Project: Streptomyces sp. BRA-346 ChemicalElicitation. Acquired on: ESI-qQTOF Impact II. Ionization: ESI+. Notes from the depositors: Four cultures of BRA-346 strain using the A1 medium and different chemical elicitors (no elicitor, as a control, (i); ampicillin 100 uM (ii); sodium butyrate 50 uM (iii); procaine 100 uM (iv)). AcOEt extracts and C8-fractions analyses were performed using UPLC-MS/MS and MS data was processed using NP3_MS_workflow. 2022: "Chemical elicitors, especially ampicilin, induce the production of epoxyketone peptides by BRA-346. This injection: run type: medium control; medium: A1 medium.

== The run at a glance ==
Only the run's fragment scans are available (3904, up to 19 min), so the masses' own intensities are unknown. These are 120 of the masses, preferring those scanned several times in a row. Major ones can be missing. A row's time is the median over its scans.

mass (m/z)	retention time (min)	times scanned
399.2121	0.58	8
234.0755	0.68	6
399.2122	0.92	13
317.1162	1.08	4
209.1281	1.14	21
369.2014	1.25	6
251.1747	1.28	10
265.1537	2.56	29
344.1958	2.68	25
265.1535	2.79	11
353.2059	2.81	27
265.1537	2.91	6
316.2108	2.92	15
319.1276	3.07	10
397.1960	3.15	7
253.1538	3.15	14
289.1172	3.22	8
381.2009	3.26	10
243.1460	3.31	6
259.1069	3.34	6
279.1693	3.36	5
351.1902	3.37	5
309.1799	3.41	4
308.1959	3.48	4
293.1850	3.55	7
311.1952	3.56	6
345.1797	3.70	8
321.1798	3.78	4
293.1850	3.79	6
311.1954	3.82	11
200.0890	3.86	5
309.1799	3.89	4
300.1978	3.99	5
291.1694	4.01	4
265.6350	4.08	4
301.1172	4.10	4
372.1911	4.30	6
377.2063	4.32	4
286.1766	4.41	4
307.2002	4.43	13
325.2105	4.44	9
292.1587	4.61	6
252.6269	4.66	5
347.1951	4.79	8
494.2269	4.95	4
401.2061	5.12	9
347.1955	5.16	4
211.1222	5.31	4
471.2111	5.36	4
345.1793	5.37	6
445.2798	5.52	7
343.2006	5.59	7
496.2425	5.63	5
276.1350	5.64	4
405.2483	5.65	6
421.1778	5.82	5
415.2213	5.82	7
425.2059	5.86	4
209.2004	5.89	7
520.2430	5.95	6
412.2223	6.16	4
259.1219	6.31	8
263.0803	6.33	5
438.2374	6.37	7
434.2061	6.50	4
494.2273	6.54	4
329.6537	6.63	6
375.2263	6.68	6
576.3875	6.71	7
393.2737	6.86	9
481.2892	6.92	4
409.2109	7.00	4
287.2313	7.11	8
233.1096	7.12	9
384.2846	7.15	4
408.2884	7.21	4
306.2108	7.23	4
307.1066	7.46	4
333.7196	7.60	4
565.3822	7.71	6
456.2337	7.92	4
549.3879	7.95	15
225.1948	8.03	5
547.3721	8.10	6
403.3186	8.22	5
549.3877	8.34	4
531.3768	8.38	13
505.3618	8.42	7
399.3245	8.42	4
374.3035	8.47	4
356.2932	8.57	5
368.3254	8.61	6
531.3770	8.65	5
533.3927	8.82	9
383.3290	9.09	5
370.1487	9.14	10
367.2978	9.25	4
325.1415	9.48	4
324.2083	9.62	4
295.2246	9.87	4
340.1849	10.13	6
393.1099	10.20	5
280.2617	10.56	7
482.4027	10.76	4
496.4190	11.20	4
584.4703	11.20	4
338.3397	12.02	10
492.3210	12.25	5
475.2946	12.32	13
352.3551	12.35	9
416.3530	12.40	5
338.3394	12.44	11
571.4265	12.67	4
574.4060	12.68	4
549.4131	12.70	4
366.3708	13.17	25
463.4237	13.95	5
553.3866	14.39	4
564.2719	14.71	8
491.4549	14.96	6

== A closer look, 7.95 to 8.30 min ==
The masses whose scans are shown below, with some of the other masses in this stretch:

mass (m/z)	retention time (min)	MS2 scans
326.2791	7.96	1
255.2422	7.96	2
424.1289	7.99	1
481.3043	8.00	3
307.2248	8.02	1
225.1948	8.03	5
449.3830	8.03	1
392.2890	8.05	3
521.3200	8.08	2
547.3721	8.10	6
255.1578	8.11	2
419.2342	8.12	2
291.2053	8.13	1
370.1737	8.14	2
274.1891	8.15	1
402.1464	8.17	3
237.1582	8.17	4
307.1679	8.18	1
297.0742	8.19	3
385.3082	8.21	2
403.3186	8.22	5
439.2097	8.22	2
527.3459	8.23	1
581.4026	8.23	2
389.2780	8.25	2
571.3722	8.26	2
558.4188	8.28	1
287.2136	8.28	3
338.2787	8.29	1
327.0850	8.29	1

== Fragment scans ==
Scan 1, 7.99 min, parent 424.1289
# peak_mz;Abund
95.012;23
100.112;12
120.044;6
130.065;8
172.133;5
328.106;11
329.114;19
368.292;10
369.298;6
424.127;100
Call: Formula candidates: C23H23NO5P+ 0.34. By mass alone: 172.133 C9H18NO2+, 130.065 C9H8N+, 100.112 C6H14N+, 95.012 C5H3O2+.

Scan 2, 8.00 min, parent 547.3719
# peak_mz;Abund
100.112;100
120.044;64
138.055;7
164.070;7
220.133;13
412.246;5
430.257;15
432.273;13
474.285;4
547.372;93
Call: Tentative composition C31H51N2O6+.
Fragment ions:
- 100.112 C6H14N+
- 138.055 C7H8NO2+
- 164.070 C9H10NO2+
- 220.133 C13H18NO2+
- 430.257 C25H36NO5+
- 432.273 C25H38NO5+
- 474.285 C27H40NO6+ (loss of C4H11N)
- 547.372 C31H51N2O6+ precursor

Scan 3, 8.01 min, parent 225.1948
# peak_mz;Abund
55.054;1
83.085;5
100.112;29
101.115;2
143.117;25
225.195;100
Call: [M+H]+ of C13H24N2O; best candidate, uncertain: Dicyclohexylurea, O=C(NC1CCCCC1)NC1CCCCC1. Likely class: Organic carbonic acids and derivatives.
Possible structures for C13H24N2O [M+H]+ (probability):
- 54% Dicyclohexylurea, O=C(NC1CCCCC1)NC1CCCCC1
- 46% not listed
Fragment ions:
- 55.054 C4H7+
- 83.085 C6H11+
- 100.112 C6H14N+
- 143.117 C7H15N2O+ (loss of C6H10)
- 225.195 C13H25N2O+ precursor

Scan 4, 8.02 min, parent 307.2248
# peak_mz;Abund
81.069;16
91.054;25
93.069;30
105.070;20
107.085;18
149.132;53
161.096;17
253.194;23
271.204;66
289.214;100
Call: The ion is C19H31O3+.
Possible structures for C19H30O3 [M+H]+ (probability):
- 18% Oxandrolone, CC12COC(=O)CC1CCC1C2CCC2(C)C1CCC2(C)O
- 16% 3,17-Dihydroxyandrostan-11-one #, CC12CC(=O)C3C(CCC4CC(O)CCC43C)C1CCC2O
- 7% 3,5,25-Trihydroxyergostan-6-one, CC12CCCC1C1CC(=O)C3(O)CC(O)CCC3(C)C1CC2
- 6% CC12CCC(O)CC1CCC1C2CCC2(C)C(O)C(=O)CC12
- 53% not listed
Fragment ions:
- 81.069 C6H9+
- 91.054 C7H7+
- 93.069 C7H9+
- 105.070 C8H9+
- 107.085 C8H11+
- 149.132 C11H17+
- 161.096 C11H13O+
- 253.194 C19H25+ (loss of 3 H2O)
- 271.204 C19H27O+ (loss of 2 H2O)
- 289.214 C19H29O2+ (loss of H2O)

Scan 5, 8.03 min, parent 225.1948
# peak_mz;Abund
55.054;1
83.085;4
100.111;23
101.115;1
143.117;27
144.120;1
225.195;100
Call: [M+H]+ of C13H24N2O; best candidate, uncertain: Dicyclohexylurea, O=C(NC1CCCCC1)NC1CCCCC1. Likely class: Organic carbonic acids and derivatives.
Possible structures for C13H24N2O [M+H]+ (probability):
- 53% Dicyclohexylurea, O=C(NC1CCCCC1)NC1CCCCC1
- 47% not listed
Fragment ions:
- 55.054 C4H7+
- 83.085 C6H11+
- 100.111 C6H14N+
- 143.117 C7H15N2O+ (loss of C6H10)
- 225.195 C13H25N2O+ precursor

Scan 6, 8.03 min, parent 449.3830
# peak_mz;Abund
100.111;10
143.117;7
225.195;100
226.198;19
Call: Appears at about the same time as scan 3, and together they fit one molecule, C13H24N2O, as [M+H]+ there and [2M+H]+ here. The ion is then C26H49N4O2+.
Fragment ions:
- 100.111 C6H14N+
- 143.117 C7H15N2O+
- 225.195 C13H25N2O+

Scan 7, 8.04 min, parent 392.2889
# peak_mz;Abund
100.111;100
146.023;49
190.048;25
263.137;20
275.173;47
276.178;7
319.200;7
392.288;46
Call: Formula candidates: C20H43NO4P+ 0.16. By mass alone: 100.111 C6H14N+.

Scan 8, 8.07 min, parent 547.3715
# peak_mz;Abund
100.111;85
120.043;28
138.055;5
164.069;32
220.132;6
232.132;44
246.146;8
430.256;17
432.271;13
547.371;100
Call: Tentative composition C31H51N2O6+.
Fragment ions:
- 100.111 C6H14N+
- 138.055 C7H8NO2+
- 164.069 C9H10NO2+
- 220.132 C13H18NO2+
- 232.132 C14H18NO2+
- 246.146 C15H20NO2+
- 430.256 C25H36NO5+
- 432.271 C25H38NO5+
- 547.371 C31H51N2O6+ precursor

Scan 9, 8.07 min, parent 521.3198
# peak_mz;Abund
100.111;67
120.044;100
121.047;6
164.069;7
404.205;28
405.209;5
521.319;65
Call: Formula candidates: C28H45N2O7+ 0.27. By mass alone: 100.111 C6H14N+.

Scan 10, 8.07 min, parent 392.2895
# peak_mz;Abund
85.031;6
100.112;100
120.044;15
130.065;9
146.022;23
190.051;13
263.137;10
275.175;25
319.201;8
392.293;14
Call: Formula candidates: C22H38N3O3+ 0.54. If right, neutral C22H37N3O3, [M+H]+. If C22H38N3O3+: assigned product ions: 319.201 C18H27N2O3+, 275.175 C16H23N2O2+, 263.137 C14H19N2O3+, 130.065 C9H8N+, 100.112 C6H14N+.

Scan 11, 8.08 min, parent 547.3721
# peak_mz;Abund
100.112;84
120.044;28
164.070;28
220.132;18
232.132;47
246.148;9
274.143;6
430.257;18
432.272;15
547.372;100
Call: Tentative composition C31H51N2O6+.
Fragment ions:
- 100.112 C6H14N+
- 164.070 C9H10NO2+
- 220.132 C13H18NO2+
- 232.132 C14H18NO2+
- 246.148 C15H20NO2+
- 274.143 C16H20NO3+
- 430.257 C25H36NO5+
- 432.272 C25H38NO5+
- 547.372 C31H51N2O6+ precursor

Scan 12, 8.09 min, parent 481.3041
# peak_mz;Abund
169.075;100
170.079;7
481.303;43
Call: Formula candidates: C29H41N2O4+ 0.34.

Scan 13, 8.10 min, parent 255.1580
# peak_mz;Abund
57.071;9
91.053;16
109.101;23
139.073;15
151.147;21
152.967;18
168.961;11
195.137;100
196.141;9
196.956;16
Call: Likely formula C14H22O4 ([M+H]+, ion C14H23O4+).
Fragment ions:
- 57.071 C4H9+
- 91.053 C7H7+
- 109.101 C8H13+
- 139.073 C8H11O2+
- 151.147 C11H19+
- 195.137 C12H19O2+ (loss of C2H4O2)

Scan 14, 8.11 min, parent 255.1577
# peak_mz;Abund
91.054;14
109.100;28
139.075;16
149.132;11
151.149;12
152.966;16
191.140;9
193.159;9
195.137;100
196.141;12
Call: Likely formula C14H22O4 ([M+H]+, ion C14H23O4+).
Fragment ions:
- 91.054 C7H7+
- 109.100 C8H13+
- 139.075 C8H11O2+
- 149.132 C11H17+
- 195.137 C12H19O2+ (loss of C2H4O2)

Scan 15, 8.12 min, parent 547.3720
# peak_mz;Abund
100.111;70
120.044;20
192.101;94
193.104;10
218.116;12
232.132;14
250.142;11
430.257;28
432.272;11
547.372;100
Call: Tentative composition C31H51N2O6+.
Fragment ions:
- 100.111 C6H14N+
- 192.101 C11H14NO2+
- 218.116 C13H16NO2+
- 232.132 C14H18NO2+
- 250.142 C14H20NO3+
- 430.257 C25H36NO5+
- 432.272 C25H38NO5+
- 547.372 C31H51N2O6+ precursor

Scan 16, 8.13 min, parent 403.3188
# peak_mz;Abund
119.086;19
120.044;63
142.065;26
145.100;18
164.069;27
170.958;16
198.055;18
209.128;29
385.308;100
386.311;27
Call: The ion is C26H43O3+. Some main peaks are unassigned, so the spectrum may be mixed.

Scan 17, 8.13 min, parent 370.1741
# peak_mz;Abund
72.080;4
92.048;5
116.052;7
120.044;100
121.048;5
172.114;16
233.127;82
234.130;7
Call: Likely formula C20H23N3O4 ([M+H]+, ion C20H24N3O4+).
Fragment ions:
- 72.080 C4H10N+
- 92.048 C6H6N+
- 233.127 C13H17N2O2+

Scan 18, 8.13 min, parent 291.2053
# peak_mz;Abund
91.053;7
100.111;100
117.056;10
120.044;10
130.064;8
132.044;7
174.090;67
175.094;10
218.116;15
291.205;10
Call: Likely formula C17H26N2O2 ([M+H]+, ion C17H27N2O2+). Likely class: Benzene and substituted derivatives.
Fragment ions:
- 91.053 C7H7+
- 100.111 C6H14N+
- 130.064 C9H8N+
- 132.044 C8H6NO+
- 174.090 C11H12NO+
- 218.116 C13H16NO2+ (loss of C4H11N)
- 291.205 C17H27N2O2+ precursor

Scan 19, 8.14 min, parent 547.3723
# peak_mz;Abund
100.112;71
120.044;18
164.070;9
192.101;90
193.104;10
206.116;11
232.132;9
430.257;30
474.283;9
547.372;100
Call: Tentative composition C31H51N2O6+.
Fragment ions:
- 100.112 C6H14N+
- 164.070 C9H10NO2+
- 192.101 C11H14NO2+
- 206.116 C12H16NO2+
- 232.132 C14H18NO2+
- 430.257 C25H36NO5+
- 474.283 C27H40NO6+ (loss of C4H11N)
- 547.372 C31H51N2O6+ precursor

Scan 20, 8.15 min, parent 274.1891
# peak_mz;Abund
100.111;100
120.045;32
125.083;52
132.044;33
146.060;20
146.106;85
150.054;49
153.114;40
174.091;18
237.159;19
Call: By mass alone: 100.111 C6H14N+.

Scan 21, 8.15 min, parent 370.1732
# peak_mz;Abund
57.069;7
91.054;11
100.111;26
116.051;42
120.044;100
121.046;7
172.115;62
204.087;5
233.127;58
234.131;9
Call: Likely formula C20H23N3O4 ([M+H]+, ion C20H24N3O4+).
Fragment ions:
- 57.069 C4H9+
- 91.054 C7H7+
- 100.111 C6H14N+
- 233.127 C13H17N2O2+

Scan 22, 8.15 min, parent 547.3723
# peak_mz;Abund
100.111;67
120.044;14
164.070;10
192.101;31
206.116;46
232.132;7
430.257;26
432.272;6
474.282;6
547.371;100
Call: Tentative composition C31H51N2O6+.
Fragment ions:
- 100.111 C6H14N+
- 164.070 C9H10NO2+
- 192.101 C11H14NO2+
- 206.116 C12H16NO2+
- 232.132 C14H18NO2+
- 430.257 C25H36NO5+
- 432.272 C25H38NO5+
- 474.282 C27H40NO6+ (loss of C4H11N)
- 547.371 C31H51N2O6+ precursor

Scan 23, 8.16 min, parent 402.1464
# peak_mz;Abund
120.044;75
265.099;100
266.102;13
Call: Likely formula C20H23N3O4S ([M+H]+, ion C20H24N3O4S+). Likely class: Benzene and substituted derivatives.
Fragment ions:
- 265.099 C13H17N2O2S+

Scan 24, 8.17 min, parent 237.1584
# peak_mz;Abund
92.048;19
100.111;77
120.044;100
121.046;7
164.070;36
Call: [M+H]+, C13H20N2O2, CCN(CC)CCOC(=O)c1ccc(N)cc1, Procaine [level 2]. Compound class: Benzene and substituted derivatives.
Fragment ions:
- 92.048 C6H6N+
- 100.111 C6H14N+
- 164.070 C9H10NO2+ (piece *CCOC(=O)c1ccc(N)cc1)

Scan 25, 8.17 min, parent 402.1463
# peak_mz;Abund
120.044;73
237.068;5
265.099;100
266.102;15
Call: Likely formula C20H23N3O4S ([M+H]+, ion C20H24N3O4S+). Likely class: Benzene and substituted derivatives.
Fragment ions:
- 265.099 C13H17N2O2S+

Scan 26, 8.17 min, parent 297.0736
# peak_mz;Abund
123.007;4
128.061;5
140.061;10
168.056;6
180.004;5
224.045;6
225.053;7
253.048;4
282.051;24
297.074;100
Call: Likely formula C17H12O5 ([M+H]+, ion C17H13O5+). Likely class: Flavonoids.
Fragment ions:
- 225.053 C14H9O3+ (loss of C3H4O2)
- 253.048 C15H9O4+ (loss of C2H4O)
- 297.074 C17H13O5+ precursor

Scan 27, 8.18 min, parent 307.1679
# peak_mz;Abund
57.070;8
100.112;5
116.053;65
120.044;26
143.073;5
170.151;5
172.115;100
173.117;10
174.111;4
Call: Formula candidates: C13H27N2O4S+ 0.42. By mass alone: 57.070 C4H9+.

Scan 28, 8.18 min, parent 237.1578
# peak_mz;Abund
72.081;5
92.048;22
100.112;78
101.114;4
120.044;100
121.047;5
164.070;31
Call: Putatively Procaine (C13H20N2O2, [M+H]+): CCN(CC)CCOC(=O)c1ccc(N)cc1. Belongs to Benzenoids > Benzene and substituted derivatives.
Fragment ions:
- 72.081 C4H10N+ (piece *N(CC)CC)
- 92.048 C6H6N+
- 100.112 C6H14N+
- 164.070 C9H10NO2+ (piece *CCOC(=O)c1ccc(N)cc1)

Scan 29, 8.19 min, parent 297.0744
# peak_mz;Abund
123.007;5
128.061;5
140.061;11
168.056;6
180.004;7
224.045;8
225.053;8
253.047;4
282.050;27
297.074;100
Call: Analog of Negletein (COc1cc2oc(-c3ccccc3)cc(=O)c2c(O)c1O); mass difference +12.0000, +C. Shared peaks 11, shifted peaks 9. Ion C17H13O5+, neutral C17H12O5. Treat the relationship as a lead only.
Fragment ions:
- 253.047 C15H9O4+ (loss of C2H4O)
- 297.074 C17H13O5+ precursor

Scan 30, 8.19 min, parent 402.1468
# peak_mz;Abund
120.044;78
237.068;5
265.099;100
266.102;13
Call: Likely formula C20H23N3O4S ([M+H]+, ion C20H24N3O4S+). Likely class: Benzene and substituted derivatives.
Fragment ions:
- 265.099 C13H17N2O2S+

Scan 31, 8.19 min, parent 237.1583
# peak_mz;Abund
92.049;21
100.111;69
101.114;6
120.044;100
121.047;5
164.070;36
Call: Neutral formula C13H20N2O2 ([M+H]+); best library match Procaine, SMILES CCN(CC)CCOC(=O)c1ccc(N)cc1. (Benzenoids / Benzene and substituted derivatives).
Fragment ions:
- 92.049 C6H6N+
- 100.111 C6H14N+
- 164.070 C9H10NO2+ (piece *CCOC(=O)c1ccc(N)cc1)

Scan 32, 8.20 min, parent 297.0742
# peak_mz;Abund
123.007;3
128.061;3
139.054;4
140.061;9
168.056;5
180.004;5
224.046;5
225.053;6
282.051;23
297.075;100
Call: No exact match. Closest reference: Negletein, COc1cc2oc(-c3ccccc3)cc(=O)c2c(O)c1O ([M+H]+ 285.0757), shifted by +12.0000 (+C). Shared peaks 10, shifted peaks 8. Ion C17H13O5+, neutral C17H12O5. The formula is firmer than the structure.

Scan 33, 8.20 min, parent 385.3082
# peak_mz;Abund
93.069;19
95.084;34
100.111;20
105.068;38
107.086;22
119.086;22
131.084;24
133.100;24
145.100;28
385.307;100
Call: The ion is C26H41O2+. Likely class: Steroids and steroid derivatives.
Fragment ions:
- 93.069 C7H9+
- 95.084 C7H11+
- 105.068 C8H9+
- 107.086 C8H11+
- 119.086 C9H11+
- 131.084 C10H11+
- 133.100 C10H13+
- 145.100 C11H13+
- 385.307 C26H41O2+ precursor

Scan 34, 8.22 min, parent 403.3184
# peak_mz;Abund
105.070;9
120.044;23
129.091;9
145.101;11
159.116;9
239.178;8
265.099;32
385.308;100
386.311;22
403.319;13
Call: Tentatively CC(CCC(O)CCO)C1CCC2C3C(O)CC4CC(O)CCC4(C)C3CC(O)C12C or a related isomer (C26H46O5, [M+H-2H2O]+).
Fragment ions:
- 105.070 C8H9+
- 129.091 C7H13O2+
- 145.101 C11H13+
- 159.116 C12H15+
- 385.308 C26H41O2+ (loss of H2O)
- 403.319 C26H43O3+ precursor

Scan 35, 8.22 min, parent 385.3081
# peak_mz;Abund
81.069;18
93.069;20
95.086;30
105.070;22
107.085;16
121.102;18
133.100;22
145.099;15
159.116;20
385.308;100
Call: The ion is C26H41O2+. Likely class: Steroids and steroid derivatives.
Fragment ions:
- 81.069 C6H9+
- 93.069 C7H9+
- 95.086 C7H11+
- 105.070 C8H9+
- 107.085 C8H11+
- 121.102 C9H13+
- 133.100 C10H13+
- 145.099 C11H13+
- 159.116 C12H15+
- 385.308 C26H41O2+ precursor

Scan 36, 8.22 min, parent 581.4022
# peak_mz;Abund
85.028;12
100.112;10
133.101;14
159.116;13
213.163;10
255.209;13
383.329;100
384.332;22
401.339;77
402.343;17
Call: The ion is C33H57O8+. Likely class: Steroids and steroid derivatives.
Fragment ions:
- 85.028 C4H5O2+
- 133.101 C10H13+
- 159.116 C12H15+
- 213.163 C16H21+
- 255.209 C19H27+
- 383.329 C27H43O+
- 401.339 C27H45O2+

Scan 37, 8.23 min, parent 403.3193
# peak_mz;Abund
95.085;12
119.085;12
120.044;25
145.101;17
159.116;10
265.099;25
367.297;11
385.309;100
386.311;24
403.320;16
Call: Likely formula C26H46O5 ([M+H-2H2O]+, ion C26H43O3+). Likely class: Steroids and steroid derivatives.
Possible structures for C26H46O5 [M+H-2H2O]+ (probability):
- 15% CC(CCC(O)CCO)C1CCC2C3C(O)CC4CC(O)CCC4(C)C3CC(O)C12C
- 13% CC(CCCC(O)CO)C1CCC2C3C(O)CC4CC(O)CCC4(C)C3CC(O)C12C (in silico)
- 4% CC(O)C(O)CCC(C)C1CCC2C3C(O)CC4CC(O)CCC4(C)C3CC(O)C12C
- 3% CC(CC(O)CCCO)C1CCC2C3C(O)CC4CC(O)CCC4(C)C3CC(O)C12C
- 65% not listed
Fragment ions:
- 95.085 C7H11+
- 119.085 C9H11+
- 145.101 C11H13+
- 159.116 C12H15+
- 367.297 C26H39O+ (loss of 2 H2O)
- 385.309 C26H41O2+ (loss of H2O)
- 403.320 C26H43O3+ precursor

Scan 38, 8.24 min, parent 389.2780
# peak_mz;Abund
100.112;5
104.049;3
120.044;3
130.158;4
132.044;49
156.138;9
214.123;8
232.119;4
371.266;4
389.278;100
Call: Tentative composition C23H37N2O3+.
Fragment ions:
- 100.112 C6H14N+
- 104.049 C7H6N+
- 130.158 C8H20N+
- 132.044 C8H6NO+
- 156.138 C9H18NO+
- 214.123 C14H16NO+
- 371.266 C23H35N2O2+ (loss of H2O)
- 389.278 C23H37N2O3+ precursor

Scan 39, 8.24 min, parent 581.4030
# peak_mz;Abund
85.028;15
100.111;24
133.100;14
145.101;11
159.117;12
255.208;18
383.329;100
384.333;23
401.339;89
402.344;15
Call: The ion is C33H57O8+. Likely class: Steroids and steroid derivatives.
Fragment ions:
- 85.028 C4H5O2+
- 133.100 C10H13+
- 145.101 C11H13+
- 159.117 C12H15+
- 255.208 C19H27+
- 383.329 C27H43O+
- 401.339 C27H45O2+

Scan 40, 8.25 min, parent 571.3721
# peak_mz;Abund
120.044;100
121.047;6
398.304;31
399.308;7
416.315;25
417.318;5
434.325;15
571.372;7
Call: Likely formula C33H50N2O6 ([M+H]+, ion C33H51N2O6+). Likely class: Steroids and steroid derivatives.
Fragment ions:
- 398.304 C26H40NO2+
- 416.315 C26H42NO3+
- 434.325 C26H44NO4+
- 571.372 C33H51N2O6+ precursor

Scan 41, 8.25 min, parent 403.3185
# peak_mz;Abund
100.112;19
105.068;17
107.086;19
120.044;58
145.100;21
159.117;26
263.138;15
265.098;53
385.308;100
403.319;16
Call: The ion is C26H43O3+.
Fragment ions:
- 105.068 C8H9+
- 107.086 C8H11+
- 145.100 C11H13+
- 159.117 C12H15+
- 385.308 C26H41O2+ (loss of H2O)
- 403.319 C26H43O3+ precursor

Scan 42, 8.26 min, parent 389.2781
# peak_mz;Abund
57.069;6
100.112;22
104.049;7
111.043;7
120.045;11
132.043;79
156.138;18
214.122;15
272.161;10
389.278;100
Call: Tentative composition C23H37N2O3+.
Fragment ions:
- 57.069 C4H9+
- 100.112 C6H14N+
- 104.049 C7H6N+
- 111.043 C6H7O2+
- 132.043 C8H6NO+
- 156.138 C9H18NO+
- 214.122 C14H16NO+
- 272.161 C17H22NO2+
- 389.278 C23H37N2O3+ precursor

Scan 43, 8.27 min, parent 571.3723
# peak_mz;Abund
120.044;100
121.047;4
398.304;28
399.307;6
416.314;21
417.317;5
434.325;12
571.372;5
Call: Likely formula C33H50N2O6 ([M+H]+, ion C33H51N2O6+). Likely class: Steroids and steroid derivatives.
Fragment ions:
- 398.304 C26H40NO2+
- 416.314 C26H42NO3+
- 434.325 C26H44NO4+
- 571.372 C33H51N2O6+ precursor

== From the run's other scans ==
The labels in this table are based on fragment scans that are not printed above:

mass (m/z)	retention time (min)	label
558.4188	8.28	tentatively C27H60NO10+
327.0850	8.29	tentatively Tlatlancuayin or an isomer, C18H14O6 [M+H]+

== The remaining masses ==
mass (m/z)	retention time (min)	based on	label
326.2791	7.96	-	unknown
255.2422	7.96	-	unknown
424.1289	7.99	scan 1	unknown
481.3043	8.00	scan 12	unknown
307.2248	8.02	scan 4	C19H31O3+
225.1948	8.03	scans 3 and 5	tentatively Dicyclohexylurea, C13H24N2O [M+H]+, usually a lab contaminant
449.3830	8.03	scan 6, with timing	probably [2M+H]+ of the molecule that gives 225.1948 (tentatively Dicyclohexylurea), usually a lab contaminant
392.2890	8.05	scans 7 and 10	unknown
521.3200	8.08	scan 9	unknown
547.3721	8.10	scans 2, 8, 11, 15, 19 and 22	tentatively C31H51N2O6+
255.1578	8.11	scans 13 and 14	probably C14H22O4 [M+H]+
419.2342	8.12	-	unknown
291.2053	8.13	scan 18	probably C17H26N2O2 [M+H]+
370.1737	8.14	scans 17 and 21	probably C20H23N3O4 [M+H]+
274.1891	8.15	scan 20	unknown
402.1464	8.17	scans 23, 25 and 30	probably C20H23N3O4S [M+H]+
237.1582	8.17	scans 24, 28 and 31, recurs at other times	putatively Procaine, C13H20N2O2 [M+H]+ (perhaps background, or a peak's tail)
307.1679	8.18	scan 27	unknown
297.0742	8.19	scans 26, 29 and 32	probably C17H12O5 [M+H]+
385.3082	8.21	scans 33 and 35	C26H41O2+
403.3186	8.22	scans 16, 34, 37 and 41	tentatively CC(CCC(O)CCO)C1CCC2C3C(O)CC4CC(O)CCC4(C)C3CC(O)C12C or an isomer, C26H46O5 [M+H-2H2O]+
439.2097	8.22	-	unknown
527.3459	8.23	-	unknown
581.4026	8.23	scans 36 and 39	C33H57O8+
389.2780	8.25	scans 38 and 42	tentatively C23H37N2O3+
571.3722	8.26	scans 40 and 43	probably C33H50N2O6 [M+H]+
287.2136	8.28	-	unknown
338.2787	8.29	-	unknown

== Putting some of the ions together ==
- At 8.03 min, 2 masses probably come from one molecule, tentatively Dicyclohexylurea (C13H24N2O), usually a lab contaminant: 225.1948 [M+H]+ and 449.3830 [2M+H]+.